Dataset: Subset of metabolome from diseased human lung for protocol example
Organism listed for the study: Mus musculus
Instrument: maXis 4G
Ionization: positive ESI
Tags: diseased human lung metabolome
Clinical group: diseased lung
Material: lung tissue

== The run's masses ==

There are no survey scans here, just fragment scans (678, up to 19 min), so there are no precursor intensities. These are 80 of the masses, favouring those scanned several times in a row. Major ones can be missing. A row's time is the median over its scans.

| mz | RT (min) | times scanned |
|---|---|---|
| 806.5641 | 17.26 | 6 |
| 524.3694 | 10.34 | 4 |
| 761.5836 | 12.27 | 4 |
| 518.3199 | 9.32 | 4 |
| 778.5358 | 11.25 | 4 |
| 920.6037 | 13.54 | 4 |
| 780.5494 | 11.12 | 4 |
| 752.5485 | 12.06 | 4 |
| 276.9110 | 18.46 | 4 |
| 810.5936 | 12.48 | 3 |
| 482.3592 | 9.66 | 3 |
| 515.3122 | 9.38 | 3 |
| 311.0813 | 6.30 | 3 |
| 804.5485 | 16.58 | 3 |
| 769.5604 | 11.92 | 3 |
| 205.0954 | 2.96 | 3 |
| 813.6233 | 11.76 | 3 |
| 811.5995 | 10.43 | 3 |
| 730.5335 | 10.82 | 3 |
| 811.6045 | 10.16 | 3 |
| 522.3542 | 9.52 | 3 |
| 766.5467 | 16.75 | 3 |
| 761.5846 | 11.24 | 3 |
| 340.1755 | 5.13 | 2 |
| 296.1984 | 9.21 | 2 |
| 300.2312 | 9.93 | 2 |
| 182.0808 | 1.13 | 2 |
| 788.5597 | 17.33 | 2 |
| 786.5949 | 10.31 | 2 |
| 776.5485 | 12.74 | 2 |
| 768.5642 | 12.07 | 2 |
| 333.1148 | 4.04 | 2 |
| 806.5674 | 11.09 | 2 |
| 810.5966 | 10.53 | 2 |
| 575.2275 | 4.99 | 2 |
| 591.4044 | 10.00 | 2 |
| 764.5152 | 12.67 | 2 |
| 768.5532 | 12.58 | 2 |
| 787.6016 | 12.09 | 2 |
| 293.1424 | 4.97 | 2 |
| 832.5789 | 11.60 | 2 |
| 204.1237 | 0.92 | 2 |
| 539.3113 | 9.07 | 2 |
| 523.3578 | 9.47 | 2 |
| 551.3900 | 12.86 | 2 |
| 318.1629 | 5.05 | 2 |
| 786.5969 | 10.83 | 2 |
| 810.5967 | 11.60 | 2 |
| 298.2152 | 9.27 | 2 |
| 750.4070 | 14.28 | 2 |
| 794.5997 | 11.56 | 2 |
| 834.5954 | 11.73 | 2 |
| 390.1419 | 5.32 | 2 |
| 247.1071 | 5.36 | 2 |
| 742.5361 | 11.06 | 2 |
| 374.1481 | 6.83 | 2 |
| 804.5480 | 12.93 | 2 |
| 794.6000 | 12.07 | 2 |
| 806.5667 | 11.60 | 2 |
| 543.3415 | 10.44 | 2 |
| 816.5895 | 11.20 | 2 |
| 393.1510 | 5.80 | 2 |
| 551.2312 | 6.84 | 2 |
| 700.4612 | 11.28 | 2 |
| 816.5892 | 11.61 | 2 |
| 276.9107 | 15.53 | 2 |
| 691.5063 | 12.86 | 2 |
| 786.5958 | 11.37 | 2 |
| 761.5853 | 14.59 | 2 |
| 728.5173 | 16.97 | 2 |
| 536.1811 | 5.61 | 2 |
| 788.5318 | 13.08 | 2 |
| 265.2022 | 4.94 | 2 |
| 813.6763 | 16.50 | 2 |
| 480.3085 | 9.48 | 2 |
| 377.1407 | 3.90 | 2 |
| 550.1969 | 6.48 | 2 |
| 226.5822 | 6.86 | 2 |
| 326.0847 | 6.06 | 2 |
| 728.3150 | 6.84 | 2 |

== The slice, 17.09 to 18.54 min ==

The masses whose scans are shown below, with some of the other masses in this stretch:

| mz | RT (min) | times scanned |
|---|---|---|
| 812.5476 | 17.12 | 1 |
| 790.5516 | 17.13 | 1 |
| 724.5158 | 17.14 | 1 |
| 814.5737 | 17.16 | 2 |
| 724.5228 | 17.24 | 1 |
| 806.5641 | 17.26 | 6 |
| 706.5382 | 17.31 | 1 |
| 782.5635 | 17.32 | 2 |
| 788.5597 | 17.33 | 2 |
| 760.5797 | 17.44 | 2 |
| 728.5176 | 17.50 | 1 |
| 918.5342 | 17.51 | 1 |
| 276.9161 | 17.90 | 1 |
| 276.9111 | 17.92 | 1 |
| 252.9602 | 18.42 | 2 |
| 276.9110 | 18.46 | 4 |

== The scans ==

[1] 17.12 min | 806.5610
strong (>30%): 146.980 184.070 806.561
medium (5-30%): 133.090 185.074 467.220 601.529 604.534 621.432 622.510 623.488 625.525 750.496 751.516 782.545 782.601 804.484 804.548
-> Best ion formula, uncertain: C46H81NO8P+.

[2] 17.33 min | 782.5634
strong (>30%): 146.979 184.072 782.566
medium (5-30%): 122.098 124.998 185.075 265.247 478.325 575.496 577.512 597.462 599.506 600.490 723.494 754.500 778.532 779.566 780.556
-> Best ion formula, uncertain: C44H81NO8P+. Estimated probability 0.70.
Fragment ions: 782.566 C44H81NO8P+ precursor; 723.494 C41H72O8P+; 599.506 C39H67O4+; 597.462 C35H66O5P+; 478.325 C24H49NO6P+; 124.998 C2H6O4P+

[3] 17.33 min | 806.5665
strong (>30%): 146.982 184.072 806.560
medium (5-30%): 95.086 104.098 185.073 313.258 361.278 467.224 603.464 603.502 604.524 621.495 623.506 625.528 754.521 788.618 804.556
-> Likely formula C46H80NO8P ([M+H]+, ion C46H81NO8P+). Estimated probability 0.86.
Fragment ions: 754.521 C45H73NO6P+; 603.502 C38H67O5+; 146.982 C4H4O4P+; 95.086 C7H11+

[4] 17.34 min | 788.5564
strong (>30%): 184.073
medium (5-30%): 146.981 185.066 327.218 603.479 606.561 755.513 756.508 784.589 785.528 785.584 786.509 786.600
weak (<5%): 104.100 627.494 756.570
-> Best ion formula, uncertain: C46H79NO7P+. Another ion of the same compound would help confirm this. Estimated probability 0.78.

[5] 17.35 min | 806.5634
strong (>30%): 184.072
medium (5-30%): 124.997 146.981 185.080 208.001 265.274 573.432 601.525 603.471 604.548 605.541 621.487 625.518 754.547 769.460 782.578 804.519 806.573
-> Likely formula C46H80NO8P ([M+H]+, ion C46H81NO8P+). A better scan would help confirm this. Estimated probability 0.88.
Fragment ions: 806.573 C46H81NO8P+ precursor; 603.471 C34H68O6P+; 185.080 C9H13O4+

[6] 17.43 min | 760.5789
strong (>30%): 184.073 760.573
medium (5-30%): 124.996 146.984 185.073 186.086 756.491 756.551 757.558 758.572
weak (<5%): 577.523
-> Likely formula C42H82NO8P ([M+H]+, ion C42H83NO8P+). Estimated probability 0.86. Class: Glycerophospholipids. A better scan would help confirm this.
Fragment ions: 577.523 C37H69O4+; 146.984 C4H4O4P+

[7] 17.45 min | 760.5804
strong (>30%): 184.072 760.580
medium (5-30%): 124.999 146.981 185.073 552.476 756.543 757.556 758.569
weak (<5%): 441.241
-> Likely formula C42H82NO8P ([M+H]+, ion C42H83NO8P+). Estimated probability 0.92.
Fragment ions: 760.580 C42H83NO8P+ precursor; 552.476 C30H67NO5P+; 124.999 C2H6O4P+

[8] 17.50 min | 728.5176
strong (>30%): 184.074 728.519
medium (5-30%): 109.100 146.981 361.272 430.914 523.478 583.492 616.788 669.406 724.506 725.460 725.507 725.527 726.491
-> Likely formula C40H74NO8P ([M+H]+, ion C40H75NO8P+). Estimated probability 0.86.
Fragment ions: 728.519 C40H75NO8P+ precursor; 361.272 C23H37O3+; 109.100 C8H13+

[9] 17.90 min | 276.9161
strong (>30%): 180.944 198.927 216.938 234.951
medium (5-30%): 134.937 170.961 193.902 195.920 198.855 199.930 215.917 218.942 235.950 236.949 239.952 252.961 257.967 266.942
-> Likely inorganic or metal-containing ion. Estimated probability 0.80.

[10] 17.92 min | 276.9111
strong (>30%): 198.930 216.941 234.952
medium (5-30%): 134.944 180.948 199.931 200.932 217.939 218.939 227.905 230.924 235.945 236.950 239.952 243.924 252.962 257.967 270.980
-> Likely inorganic or metal-containing ion. Estimated probability 0.80.

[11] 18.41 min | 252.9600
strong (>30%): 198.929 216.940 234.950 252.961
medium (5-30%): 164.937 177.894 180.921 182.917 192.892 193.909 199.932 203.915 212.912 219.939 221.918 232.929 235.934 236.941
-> Likely inorganic or metal-containing ion. A better scan would help confirm this. Estimated probability 0.78.

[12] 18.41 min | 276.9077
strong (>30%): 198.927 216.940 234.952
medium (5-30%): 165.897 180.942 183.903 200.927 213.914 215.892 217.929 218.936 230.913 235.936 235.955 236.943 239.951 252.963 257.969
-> Likely inorganic or metal-containing ion. A better scan would help confirm this. Estimated probability 0.77.

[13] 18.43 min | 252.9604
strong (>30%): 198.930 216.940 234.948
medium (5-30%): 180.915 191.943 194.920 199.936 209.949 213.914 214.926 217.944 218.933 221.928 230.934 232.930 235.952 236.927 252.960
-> Likely inorganic or metal-containing ion. Estimated probability 0.80.

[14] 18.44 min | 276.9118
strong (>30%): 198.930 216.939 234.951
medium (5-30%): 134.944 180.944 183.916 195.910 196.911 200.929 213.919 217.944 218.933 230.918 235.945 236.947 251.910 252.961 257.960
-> Likely inorganic or metal-containing ion. Estimated probability 0.80.

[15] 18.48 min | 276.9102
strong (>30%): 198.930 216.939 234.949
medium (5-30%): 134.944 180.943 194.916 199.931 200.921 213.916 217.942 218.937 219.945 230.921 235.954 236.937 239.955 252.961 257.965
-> Likely inorganic or metal-containing ion. A better scan would help confirm this. Estimated probability 0.78.

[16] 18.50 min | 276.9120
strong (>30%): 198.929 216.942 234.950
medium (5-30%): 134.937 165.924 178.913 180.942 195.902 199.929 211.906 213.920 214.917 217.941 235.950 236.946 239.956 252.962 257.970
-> Likely inorganic or metal-containing ion. Estimated probability 0.80.

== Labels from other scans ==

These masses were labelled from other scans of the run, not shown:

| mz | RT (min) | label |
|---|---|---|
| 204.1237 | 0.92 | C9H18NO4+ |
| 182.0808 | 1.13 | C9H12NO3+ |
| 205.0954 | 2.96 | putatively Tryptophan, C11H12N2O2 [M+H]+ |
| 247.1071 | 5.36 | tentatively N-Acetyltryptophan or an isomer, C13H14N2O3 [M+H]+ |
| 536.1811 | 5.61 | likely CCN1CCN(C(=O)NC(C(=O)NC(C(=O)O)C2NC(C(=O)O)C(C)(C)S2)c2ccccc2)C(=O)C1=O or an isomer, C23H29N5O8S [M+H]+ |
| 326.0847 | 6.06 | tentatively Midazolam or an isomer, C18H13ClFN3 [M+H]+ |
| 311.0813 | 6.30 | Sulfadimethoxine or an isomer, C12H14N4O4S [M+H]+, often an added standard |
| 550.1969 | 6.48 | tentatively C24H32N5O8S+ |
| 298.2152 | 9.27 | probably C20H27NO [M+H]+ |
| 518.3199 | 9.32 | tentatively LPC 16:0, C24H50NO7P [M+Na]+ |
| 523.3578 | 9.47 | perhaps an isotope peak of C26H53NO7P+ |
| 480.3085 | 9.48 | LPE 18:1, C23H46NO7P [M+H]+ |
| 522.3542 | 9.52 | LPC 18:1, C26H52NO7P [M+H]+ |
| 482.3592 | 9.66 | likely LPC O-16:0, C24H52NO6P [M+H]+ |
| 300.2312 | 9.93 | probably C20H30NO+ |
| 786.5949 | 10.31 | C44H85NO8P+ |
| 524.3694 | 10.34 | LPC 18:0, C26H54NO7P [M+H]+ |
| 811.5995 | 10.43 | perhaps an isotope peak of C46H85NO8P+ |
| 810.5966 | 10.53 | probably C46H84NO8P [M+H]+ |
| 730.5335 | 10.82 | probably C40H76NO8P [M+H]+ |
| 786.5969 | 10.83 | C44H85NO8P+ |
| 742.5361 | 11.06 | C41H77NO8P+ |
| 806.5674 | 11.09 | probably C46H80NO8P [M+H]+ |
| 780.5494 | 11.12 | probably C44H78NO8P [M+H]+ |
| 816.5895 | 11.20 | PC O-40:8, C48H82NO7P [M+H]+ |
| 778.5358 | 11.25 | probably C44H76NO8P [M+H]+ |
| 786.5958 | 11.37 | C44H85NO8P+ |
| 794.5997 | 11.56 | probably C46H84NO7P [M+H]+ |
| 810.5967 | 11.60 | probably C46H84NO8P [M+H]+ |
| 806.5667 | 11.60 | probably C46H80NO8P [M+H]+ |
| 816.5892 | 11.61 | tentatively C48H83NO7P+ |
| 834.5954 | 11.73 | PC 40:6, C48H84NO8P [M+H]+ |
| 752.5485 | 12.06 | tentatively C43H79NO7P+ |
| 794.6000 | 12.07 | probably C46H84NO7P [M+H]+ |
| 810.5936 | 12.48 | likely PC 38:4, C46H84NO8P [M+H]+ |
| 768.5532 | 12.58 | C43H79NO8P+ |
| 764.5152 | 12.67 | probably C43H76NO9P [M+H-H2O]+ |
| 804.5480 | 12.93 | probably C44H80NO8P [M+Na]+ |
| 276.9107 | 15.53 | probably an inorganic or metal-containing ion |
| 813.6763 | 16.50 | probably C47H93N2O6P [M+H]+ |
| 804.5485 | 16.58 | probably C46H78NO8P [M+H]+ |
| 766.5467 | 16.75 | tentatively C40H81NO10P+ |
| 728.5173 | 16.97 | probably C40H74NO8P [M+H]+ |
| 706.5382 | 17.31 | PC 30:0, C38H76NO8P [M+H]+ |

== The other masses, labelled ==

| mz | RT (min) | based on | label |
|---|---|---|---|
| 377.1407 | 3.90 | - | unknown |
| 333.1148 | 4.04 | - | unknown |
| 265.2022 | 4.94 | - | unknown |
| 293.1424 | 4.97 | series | likely a PEG-type polymer or detergent, in a series with steps of C2H4O |
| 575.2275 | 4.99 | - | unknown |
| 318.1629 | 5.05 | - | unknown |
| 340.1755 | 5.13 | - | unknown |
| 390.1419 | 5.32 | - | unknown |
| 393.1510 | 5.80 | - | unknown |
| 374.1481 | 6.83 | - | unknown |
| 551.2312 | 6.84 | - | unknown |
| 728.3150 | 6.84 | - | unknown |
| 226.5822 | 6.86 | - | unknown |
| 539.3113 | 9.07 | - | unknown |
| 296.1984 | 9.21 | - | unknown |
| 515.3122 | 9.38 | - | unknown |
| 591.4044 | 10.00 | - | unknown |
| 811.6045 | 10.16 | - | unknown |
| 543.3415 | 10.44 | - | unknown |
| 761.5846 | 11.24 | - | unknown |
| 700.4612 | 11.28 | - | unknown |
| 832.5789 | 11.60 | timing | probably [M+Na]+ of the molecule that gives 810.5967 (C46H84NO8P) |
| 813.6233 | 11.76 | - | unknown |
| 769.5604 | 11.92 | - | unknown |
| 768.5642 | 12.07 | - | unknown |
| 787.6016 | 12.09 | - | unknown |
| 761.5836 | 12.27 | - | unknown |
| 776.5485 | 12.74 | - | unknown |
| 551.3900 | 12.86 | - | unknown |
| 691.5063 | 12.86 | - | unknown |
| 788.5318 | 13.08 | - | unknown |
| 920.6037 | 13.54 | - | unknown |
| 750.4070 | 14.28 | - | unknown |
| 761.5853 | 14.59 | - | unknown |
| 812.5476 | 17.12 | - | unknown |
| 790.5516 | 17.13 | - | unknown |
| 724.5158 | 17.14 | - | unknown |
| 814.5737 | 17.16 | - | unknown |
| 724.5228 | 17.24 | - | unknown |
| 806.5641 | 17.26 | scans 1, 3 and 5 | probably C46H80NO8P [M+H]+ |
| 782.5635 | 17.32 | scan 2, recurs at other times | tentatively C44H81NO8P+ (perhaps background, or a peak's tail) |
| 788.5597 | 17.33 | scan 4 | tentatively C46H79NO7P+ |
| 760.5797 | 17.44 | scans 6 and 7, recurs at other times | probably C42H82NO8P [M+H]+ (perhaps background, or a peak's tail) |
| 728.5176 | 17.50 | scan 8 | probably C40H74NO8P [M+H]+ |
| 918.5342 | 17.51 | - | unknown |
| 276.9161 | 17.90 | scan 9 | probably an inorganic or metal-containing ion |
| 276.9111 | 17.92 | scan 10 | probably an inorganic or metal-containing ion |
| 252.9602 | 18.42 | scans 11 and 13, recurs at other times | probably an inorganic or metal-containing ion (perhaps background, or a peak's tail) |
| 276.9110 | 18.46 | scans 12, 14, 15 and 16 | probably an inorganic or metal-containing ion |

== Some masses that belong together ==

- At 11.60 min, 2 masses probably come from one molecule, C46H84NO8P: 810.5967 [M+H]+ and 832.5789 [M+Na]+.